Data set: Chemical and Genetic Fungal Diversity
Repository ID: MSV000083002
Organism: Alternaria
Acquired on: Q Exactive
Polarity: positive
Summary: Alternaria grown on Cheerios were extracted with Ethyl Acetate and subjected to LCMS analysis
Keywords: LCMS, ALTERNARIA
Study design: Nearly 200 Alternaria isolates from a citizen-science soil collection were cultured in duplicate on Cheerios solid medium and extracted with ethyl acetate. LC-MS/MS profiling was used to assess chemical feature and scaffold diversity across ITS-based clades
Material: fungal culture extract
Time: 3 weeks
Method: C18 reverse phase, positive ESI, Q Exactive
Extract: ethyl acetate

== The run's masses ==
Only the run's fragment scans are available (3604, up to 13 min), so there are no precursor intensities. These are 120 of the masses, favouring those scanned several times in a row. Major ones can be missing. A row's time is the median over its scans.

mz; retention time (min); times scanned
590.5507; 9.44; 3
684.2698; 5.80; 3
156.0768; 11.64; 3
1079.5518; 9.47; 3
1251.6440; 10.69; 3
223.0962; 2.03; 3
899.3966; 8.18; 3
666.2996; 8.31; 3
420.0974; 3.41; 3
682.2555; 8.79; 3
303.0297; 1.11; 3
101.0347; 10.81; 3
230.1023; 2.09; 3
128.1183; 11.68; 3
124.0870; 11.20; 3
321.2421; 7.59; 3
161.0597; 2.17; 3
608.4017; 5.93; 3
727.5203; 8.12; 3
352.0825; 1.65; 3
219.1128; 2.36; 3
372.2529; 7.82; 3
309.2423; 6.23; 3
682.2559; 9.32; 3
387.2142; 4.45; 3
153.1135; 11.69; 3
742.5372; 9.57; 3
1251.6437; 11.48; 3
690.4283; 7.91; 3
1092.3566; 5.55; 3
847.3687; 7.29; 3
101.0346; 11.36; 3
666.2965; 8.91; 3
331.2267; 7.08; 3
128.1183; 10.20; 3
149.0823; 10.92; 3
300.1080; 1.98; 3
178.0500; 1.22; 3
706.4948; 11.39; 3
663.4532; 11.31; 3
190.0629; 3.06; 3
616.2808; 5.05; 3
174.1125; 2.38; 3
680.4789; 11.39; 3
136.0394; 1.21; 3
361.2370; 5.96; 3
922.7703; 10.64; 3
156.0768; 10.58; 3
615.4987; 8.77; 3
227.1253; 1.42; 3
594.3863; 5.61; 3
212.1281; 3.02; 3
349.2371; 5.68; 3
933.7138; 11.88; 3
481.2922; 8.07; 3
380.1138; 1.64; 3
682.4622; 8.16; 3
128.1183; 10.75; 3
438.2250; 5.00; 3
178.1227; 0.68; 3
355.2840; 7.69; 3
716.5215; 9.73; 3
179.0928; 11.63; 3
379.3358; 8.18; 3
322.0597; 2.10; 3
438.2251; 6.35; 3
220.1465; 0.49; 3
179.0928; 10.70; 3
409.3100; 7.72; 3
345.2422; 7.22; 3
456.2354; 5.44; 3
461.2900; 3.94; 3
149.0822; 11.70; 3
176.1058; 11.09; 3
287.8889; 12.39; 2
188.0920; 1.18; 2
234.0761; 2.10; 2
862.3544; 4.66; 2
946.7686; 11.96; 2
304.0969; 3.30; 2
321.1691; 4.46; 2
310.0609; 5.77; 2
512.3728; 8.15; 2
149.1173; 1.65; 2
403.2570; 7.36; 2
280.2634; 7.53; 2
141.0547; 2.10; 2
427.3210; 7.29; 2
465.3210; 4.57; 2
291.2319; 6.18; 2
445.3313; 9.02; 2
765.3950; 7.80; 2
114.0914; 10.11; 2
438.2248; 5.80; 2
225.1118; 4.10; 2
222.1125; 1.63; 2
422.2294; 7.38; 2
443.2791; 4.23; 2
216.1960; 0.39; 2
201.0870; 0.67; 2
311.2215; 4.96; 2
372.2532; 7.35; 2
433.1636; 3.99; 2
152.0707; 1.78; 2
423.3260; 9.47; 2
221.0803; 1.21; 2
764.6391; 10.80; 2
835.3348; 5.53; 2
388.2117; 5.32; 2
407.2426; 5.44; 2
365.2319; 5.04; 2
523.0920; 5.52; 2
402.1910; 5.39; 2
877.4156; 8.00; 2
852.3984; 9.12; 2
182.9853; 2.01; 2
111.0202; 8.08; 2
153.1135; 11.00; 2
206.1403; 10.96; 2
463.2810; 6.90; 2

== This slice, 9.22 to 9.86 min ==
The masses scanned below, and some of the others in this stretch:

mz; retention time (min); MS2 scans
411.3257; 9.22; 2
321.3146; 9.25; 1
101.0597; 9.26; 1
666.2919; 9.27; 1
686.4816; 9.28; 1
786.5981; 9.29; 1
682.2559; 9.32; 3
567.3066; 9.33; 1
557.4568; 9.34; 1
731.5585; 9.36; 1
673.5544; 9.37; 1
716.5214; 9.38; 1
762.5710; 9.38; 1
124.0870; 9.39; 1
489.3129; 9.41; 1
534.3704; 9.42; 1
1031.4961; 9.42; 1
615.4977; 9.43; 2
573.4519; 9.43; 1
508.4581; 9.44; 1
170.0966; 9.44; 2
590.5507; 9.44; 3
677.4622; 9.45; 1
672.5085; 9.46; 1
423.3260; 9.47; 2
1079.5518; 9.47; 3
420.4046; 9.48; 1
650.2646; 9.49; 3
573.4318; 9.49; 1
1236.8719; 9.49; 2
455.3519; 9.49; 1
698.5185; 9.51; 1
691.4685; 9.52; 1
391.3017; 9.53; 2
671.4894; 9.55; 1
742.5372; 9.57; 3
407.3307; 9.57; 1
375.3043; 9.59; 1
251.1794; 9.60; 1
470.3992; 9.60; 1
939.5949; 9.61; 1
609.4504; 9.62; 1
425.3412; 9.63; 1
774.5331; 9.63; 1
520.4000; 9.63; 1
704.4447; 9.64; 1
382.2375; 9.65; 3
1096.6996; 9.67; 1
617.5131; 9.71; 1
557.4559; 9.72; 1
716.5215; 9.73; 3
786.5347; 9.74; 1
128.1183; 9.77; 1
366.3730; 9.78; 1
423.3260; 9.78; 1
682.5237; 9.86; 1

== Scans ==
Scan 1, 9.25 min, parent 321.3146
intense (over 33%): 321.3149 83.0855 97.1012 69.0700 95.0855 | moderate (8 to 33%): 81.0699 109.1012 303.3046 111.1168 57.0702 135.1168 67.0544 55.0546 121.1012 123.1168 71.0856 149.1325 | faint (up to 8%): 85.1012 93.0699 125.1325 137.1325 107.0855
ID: The ion is C22H41O+. Class: Fatty Acyls.
Fragment ions:
- 321.3149 = C22H41O+ (precursor)
- 303.3046 = C22H39+
- 149.1325 = C11H17+
- 137.1325 = C10H17+
- 135.1168 = C10H15+
- 125.1325 = C9H17+
- 123.1168 = C9H15+
- 121.1012 = C9H13+
- 111.1168 = C8H15+
- 109.1012 = C8H13+
- 107.0855 = C8H11+
- 97.1012 = C7H13+
- 95.0855 = C7H11+
- 93.0699 = C7H9+
- 85.1012 = C6H13+
- 83.0855 = C6H11+
- 81.0699 = C6H9+
- 71.0856 = C5H11+
- 69.0700 = C5H9+
- 67.0544 = C5H7+
- 57.0702 = C4H9+
- 55.0546 = C4H7+

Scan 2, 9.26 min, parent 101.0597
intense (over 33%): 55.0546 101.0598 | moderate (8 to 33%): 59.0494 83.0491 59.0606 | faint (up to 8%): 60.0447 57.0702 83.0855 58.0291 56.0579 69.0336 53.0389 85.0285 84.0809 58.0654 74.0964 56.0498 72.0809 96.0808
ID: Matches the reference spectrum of 5-valerolactone. Formula C5H8O2, ion [M+H]+, structure C1(=O)CCCCO1.
Fragment ions:
- 101.0598 = C5H9O2+ (precursor)
- 83.0491 = C5H7O+
- 59.0494 = C3H7O+
- 55.0546 = C4H7+
- 53.0389 = C4H5+

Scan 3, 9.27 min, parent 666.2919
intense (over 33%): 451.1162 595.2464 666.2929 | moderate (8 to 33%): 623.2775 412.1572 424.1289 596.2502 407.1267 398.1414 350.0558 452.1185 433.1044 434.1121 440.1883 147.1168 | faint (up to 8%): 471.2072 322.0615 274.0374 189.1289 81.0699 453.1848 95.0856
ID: Small ions: 147.1168 C11H15+, 95.0856 C7H11+, 81.0699 C6H9+.

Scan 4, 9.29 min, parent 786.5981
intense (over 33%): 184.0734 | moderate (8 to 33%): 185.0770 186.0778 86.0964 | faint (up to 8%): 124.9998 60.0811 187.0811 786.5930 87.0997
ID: Lipid: PC 36:2 (C44H84NO8P, [M+H]+).
Fragment ions:
- 786.5930 = C44H85NO8P+ (precursor)
- 184.0734 = C5H15NO4P+
- 124.9998 = C2H6O4P+
- 86.0964 = C5H12N+

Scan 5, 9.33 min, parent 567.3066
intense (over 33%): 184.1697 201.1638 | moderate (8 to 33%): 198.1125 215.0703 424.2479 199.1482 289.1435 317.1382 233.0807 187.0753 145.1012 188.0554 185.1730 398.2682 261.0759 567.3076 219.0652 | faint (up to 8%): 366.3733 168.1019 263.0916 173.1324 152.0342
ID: Best ion formula, uncertain: C32H43N2O7+.
Fragment ions:
- 567.3076 = C32H43N2O7+ (precursor)
- 424.2479 = C26H34NO4+
- 398.2682 = C25H36NO3+
- 317.1382 = C18H21O5+
- 289.1435 = C17H21O4+
- 263.0916 = C14H15O5+
- 261.0759 = C14H13O5+
- 233.0807 = C13H13O4+
- 219.0652 = C12H11O4+
- 215.0703 = C13H11O3+
- 201.1638 = C15H21+
- 199.1482 = C15H19+
- 198.1125 = C10H16NO3+
- 188.0554 = C7H10NO5+
- 187.0753 = C12H11O2+
- 184.1697 = C11H22NO+
- 173.1324 = C13H17+
- 168.1019 = C9H14NO2+
- 152.0342 = C7H6NO3+
- 145.1012 = C11H13+

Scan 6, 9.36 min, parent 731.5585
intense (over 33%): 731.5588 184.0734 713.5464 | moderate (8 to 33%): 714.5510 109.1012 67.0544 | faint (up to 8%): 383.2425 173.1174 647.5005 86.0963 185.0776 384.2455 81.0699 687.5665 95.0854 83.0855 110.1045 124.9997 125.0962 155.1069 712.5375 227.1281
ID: Mass differences fit H2O to 713.5464. Small ions: 173.1174 C9H17O3+, 109.1012 C8H13+, 86.0963 C5H12N+, 81.0699 C6H9+, 67.0544 C5H7+.

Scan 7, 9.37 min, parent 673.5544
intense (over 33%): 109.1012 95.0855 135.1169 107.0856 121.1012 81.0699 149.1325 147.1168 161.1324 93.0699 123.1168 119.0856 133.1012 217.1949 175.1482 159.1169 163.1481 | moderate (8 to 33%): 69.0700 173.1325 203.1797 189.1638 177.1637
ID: Tentative formulas, best first: C46H73O3+, score 0.88. The first would be C46H72O3 as [M+H]+. Assuming C46H73O3+: fragments: 217.1949 C16H25+, 203.1797 C15H23+, 189.1638 C14H21+, 177.1637 C13H21+, 175.1482 C13H19+, 173.1325 C13H17+, 163.1481 C12H19+, 161.1324 C12H17+, 159.1169 C12H15+, 149.1325 C11H17+, 147.1168 C11H15+, 135.1169 C10H15+, 133.1012 C10H13+, 123.1168 C9H15+, 121.1012 C9H13+, 119.0856 C9H11+, 109.1012 C8H13+, 107.0856 C8H11+, 95.0855 C7H11+, 93.0699 C7H9+, 81.0699 C6H9+, 69.0700 C5H9+.

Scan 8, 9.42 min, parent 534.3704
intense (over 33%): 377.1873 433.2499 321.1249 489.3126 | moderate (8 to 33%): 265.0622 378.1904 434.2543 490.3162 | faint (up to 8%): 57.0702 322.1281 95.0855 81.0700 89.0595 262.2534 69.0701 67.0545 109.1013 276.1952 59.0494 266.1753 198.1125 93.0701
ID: Tentative formulas, best first: C31H53NO4P+, score 0.73. The first would be C31H52NO4P as [M+H]+. Assuming C31H53NO4P+: assigned product ions: 489.3126 C29H46O4P+, 433.2499 C25H38O4P+, 377.1873 C21H30O4P+, 321.1249 C17H22O4P+, 265.0622 C13H14O4P+, 262.2534 C18H32N+, 95.0855 C7H11+, 81.0700 C6H9+, 69.0701 C5H9+, 67.0545 C5H7+, 57.0702 C4H9+. Mass differences fit C2H7N to 489.3126.

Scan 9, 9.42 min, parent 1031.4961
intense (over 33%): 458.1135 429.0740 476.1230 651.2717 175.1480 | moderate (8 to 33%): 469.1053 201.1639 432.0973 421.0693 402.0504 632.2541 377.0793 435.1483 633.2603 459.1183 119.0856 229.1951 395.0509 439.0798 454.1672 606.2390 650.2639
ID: Small ions: 119.0856 C9H11+.

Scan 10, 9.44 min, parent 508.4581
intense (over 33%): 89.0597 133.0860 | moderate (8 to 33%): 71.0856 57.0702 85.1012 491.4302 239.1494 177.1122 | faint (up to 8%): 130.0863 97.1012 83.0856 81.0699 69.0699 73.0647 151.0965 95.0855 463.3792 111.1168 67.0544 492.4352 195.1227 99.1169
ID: C28H62NO6+; most likely C28H58O6 as [M+NH4]+. No structure assigned. Class: Organooxygen compounds.
Structure candidates for C28H58O6 [M+NH4]+, most likely first:
- 2-[2-[2-[2-(2-octadecoxyethoxy)ethoxy]ethoxy]ethoxy]ethanol, CCCCCCCCCCCCCCCCCCOCCOCCOCCOCCOCCO, p=0.49
- something else, p=0.51
Fragment ions:
- 491.4302 = C28H59O6+
- 239.1494 = C10H23O6+
- 97.1012 = C7H13+
- 85.1012 = C6H13+
- 83.0856 = C6H11+
- 81.0699 = C6H9+
- 73.0647 = C4H9O+
- 71.0856 = C5H11+
- 69.0699 = C5H9+
- 57.0702 = C4H9+

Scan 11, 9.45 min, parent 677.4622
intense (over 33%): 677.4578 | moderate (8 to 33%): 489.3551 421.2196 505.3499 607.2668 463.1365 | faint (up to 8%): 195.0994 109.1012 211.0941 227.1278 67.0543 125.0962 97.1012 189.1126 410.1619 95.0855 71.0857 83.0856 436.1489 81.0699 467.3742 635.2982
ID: Best ion formula, uncertain: C37H66NaO9+.
Fragment ions:
- 677.4578 = C37H66NaO9+ (precursor)
- 505.3499 = C28H50NaO6+
- 489.3551 = C28H50NaO5+
- 467.3742 = C28H51O5+
- 421.2196 = C21H34NaO7+
- 227.1278 = C12H19O4+
- 211.0941 = C9H16NaO4+
- 195.0994 = C9H16NaO3+
- 189.1126 = C9H17O4+
- 125.0962 = C8H13O+
- 109.1012 = C8H13+
- 97.1012 = C7H13+
- 95.0855 = C7H11+
- 83.0856 = C6H11+
- 81.0699 = C6H9+
- 71.0857 = C5H11+
- 67.0543 = C5H7+

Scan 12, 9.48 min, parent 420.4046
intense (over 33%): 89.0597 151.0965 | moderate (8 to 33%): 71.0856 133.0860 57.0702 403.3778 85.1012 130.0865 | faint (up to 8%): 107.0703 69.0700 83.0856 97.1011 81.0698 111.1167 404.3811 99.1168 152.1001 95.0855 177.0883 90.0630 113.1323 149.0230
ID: C24H54NO4+; most likely C24H50O4 as [M+NH4]+. No structure assigned.
Structure candidates for C24H50O4 [M+NH4]+, most likely first:
- 2-[2-(2-octadecoxyethoxy)ethoxy]ethanol, CCCCCCCCCCCCCCCCCCOCCOCCOCCO, p=0.46
- CC(C)CCCCCCCCCCCCCCCOCCOCCOCCO (in silico), p=0.06
- something else, p=0.48
Fragment ions:
- 403.3778 = C24H51O4+
- 151.0965 = C6H15O4+
- 107.0703 = C4H11O3+
- 97.1011 = C7H13+
- 85.1012 = C6H13+
- 83.0856 = C6H11+
- 71.0856 = C5H11+
- 69.0700 = C5H9+
- 57.0702 = C4H9+

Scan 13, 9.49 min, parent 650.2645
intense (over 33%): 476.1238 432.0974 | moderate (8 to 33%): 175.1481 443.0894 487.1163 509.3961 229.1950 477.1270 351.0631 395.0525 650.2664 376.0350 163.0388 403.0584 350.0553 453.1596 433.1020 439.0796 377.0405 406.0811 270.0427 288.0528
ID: Unassigned.

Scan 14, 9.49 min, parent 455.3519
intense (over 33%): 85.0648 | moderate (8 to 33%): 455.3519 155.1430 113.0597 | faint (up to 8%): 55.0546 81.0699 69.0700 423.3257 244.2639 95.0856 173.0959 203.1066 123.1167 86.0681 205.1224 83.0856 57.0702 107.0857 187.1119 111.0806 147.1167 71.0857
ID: The ion is C30H47O3+.
Fragment ions:
- 455.3519 = C30H47O3+ (precursor)
- 155.1430 = C10H19O+
- 113.0597 = C6H9O2+
- 85.0648 = C5H9O+
- 81.0699 = C6H9+
- 69.0700 = C5H9+
- 55.0546 = C4H7+

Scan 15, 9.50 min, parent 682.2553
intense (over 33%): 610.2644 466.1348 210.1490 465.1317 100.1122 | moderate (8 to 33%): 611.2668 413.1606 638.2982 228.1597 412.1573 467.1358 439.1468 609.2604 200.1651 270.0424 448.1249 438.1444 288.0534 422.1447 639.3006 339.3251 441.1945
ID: Small ions: 100.1122 C6H14N+.

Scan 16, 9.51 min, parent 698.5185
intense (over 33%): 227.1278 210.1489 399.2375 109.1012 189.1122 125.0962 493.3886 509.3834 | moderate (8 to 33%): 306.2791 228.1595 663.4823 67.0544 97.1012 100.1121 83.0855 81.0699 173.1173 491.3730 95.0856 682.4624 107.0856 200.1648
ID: The ion is C39H72NO9+.
Fragment ions:
- 663.4823 = C39H67O8+
- 509.3834 = C30H53O6+
- 493.3886 = C30H53O5+
- 491.3730 = C30H51O5+
- 399.2375 = C21H35O7+
- 306.2791 = C20H36NO+
- 228.1595 = C12H22NO3+
- 227.1278 = C12H19O4+
- 210.1489 = C12H20NO2+
- 200.1648 = C11H22NO2+
- 189.1122 = C9H17O4+
- 173.1173 = C9H17O3+
- 125.0962 = C8H13O+
- 109.1012 = C8H13+
- 107.0856 = C8H11+
- 97.1012 = C7H13+
- 95.0856 = C7H11+
- 83.0855 = C6H11+
- 81.0699 = C6H9+
- 67.0544 = C5H7+

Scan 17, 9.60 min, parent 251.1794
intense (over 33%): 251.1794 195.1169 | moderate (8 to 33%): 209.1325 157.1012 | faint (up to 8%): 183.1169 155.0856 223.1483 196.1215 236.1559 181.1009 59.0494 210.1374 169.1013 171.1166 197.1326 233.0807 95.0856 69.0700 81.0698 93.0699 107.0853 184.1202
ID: The ion is C19H23+.
Fragment ions:
- 251.1794 = C19H23+ (precursor)
- 223.1483 = C17H19+
- 209.1325 = C16H17+
- 195.1169 = C15H15+
- 183.1169 = C14H15+
- 181.1009 = C14H13+
- 171.1166 = C13H15+
- 169.1013 = C13H13+
- 157.1012 = C12H13+
- 155.0856 = C12H11+

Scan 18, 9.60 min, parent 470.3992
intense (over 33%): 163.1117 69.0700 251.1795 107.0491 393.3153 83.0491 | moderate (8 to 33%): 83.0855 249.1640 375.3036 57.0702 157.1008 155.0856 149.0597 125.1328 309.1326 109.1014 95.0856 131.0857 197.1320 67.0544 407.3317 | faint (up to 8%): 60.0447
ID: Best ion formula, uncertain: C31H52NO2+.
Fragment ions:
- 407.3317 = C29H43O+
- 393.3153 = C28H41O+
- 375.3036 = C28H39+
- 251.1795 = C19H23+
- 249.1640 = C19H21+
- 197.1320 = C15H17+
- 163.1117 = C11H15O+
- 157.1008 = C12H13+
- 155.0856 = C12H11+
- 149.0597 = C9H9O2+
- 131.0857 = C10H11+
- 125.1328 = C9H17+
- 109.1014 = C8H13+
- 107.0491 = C7H7O+
- 95.0856 = C7H11+
- 83.0855 = C6H11+
- 83.0491 = C5H7O+
- 69.0700 = C5H9+
- 67.0544 = C5H7+
- 57.0702 = C4H9+

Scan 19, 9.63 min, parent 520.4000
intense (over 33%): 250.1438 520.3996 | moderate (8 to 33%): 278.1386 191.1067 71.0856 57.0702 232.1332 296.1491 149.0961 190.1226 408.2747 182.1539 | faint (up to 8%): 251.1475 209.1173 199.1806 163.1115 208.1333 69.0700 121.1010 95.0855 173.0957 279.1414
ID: Best ion formula, uncertain: C31H54NO5+.
Fragment ions:
- 520.3996 = C31H54NO5+ (precursor)
- 408.2747 = C23H38NO5+
- 296.1491 = C15H22NO5+
- 278.1386 = C15H20NO4+
- 250.1438 = C14H20NO3+
- 232.1332 = C14H18NO2+
- 209.1173 = C12H17O3+
- 208.1333 = C12H18NO2+
- 191.1067 = C12H15O2+
- 190.1226 = C12H16NO+
- 182.1539 = C11H20NO+
- 163.1115 = C11H15O+
- 149.0961 = C10H13O+
- 71.0856 = C5H11+
- 57.0702 = C4H9+

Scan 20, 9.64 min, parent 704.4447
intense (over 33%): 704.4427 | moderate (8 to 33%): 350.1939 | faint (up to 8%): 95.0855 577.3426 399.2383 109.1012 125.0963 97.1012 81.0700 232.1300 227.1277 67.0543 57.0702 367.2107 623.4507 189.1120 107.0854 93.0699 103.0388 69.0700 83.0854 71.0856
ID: C36H63N3NaO9+; most likely C36H63N3O9 as [M+Na]+. No structure assigned. Class: Peptidomimetics.
Fragment ions:
- 704.4427 = C36H63N3NaO9+ (precursor)
- 399.2383 = C21H35O7+
- 367.2107 = C20H31O6+
- 350.1939 = C17H29NNaO5+
- 227.1277 = C12H19O4+
- 189.1120 = C9H17O4+
- 125.0963 = C8H13O+
- 109.1012 = C8H13+
- 107.0854 = C8H11+
- 103.0388 = C4H7O3+
- 97.1012 = C7H13+
- 95.0855 = C7H11+
- 93.0699 = C7H9+
- 83.0854 = C6H11+
- 81.0700 = C6H9+
- 71.0856 = C5H11+
- 69.0700 = C5H9+
- 67.0543 = C5H7+
- 57.0702 = C4H9+

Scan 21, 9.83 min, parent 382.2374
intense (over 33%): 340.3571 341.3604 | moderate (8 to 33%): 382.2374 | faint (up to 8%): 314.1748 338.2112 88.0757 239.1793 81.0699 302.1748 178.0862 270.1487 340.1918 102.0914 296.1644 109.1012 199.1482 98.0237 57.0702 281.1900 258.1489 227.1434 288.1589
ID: Best ion formula, uncertain: C24H32NO3+. Much of the strong signal is not assigned to this ion.

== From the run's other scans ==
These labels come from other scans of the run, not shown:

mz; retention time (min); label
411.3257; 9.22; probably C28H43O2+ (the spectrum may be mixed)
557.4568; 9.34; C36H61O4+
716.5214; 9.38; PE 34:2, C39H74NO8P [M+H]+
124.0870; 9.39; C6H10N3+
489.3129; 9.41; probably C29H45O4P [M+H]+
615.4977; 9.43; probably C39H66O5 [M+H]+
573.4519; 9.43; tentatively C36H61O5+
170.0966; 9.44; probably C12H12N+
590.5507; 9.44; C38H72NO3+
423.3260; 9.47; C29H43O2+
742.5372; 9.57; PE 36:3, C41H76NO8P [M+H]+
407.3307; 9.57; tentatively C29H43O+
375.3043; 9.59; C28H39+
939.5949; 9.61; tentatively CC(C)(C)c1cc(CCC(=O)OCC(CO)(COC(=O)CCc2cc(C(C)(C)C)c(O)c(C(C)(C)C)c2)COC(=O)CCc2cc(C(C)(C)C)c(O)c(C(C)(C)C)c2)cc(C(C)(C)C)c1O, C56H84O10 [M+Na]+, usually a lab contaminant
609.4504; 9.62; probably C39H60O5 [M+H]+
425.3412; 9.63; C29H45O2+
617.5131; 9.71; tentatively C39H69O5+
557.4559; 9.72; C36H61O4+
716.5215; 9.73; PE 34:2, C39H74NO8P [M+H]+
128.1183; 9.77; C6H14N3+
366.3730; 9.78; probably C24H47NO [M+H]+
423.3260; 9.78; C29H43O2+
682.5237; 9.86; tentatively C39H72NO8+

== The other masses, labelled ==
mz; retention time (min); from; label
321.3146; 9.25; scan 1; C22H41O+
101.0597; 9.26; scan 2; putatively 5-valerolactone, C5H8O2 [M+H]+
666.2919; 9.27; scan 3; no label
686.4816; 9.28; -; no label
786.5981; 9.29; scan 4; PC 36:2, C44H84NO8P [M+H]+
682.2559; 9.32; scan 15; no label
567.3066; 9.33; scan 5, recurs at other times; tentatively C32H43N2O7+ (perhaps background, or a peak's tail)
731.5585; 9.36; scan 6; no label
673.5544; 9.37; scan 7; no label
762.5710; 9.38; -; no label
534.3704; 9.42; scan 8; no label
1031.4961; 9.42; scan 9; no label
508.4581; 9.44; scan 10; probably C28H58O6 [M+NH4]+
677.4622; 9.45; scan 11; tentatively C37H66NaO9+
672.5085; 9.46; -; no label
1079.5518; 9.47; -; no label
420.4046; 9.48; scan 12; probably C24H50O4 [M+NH4]+
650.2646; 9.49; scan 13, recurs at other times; no label (perhaps background, or a peak's tail)
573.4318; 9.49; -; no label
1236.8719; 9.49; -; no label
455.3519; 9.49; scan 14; C30H47O3+
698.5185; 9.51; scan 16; C39H72NO9+
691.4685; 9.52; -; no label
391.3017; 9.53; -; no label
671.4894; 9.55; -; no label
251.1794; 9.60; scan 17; C19H23+
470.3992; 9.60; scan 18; tentatively C31H52NO2+
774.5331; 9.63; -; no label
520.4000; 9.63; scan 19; tentatively C31H54NO5+
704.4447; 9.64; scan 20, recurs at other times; probably C36H63N3O9 [M+Na]+ (perhaps background, or a peak's tail)
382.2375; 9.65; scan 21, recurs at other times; tentatively C24H32NO3+ (the spectrum may be mixed) (perhaps background, or a peak's tail)
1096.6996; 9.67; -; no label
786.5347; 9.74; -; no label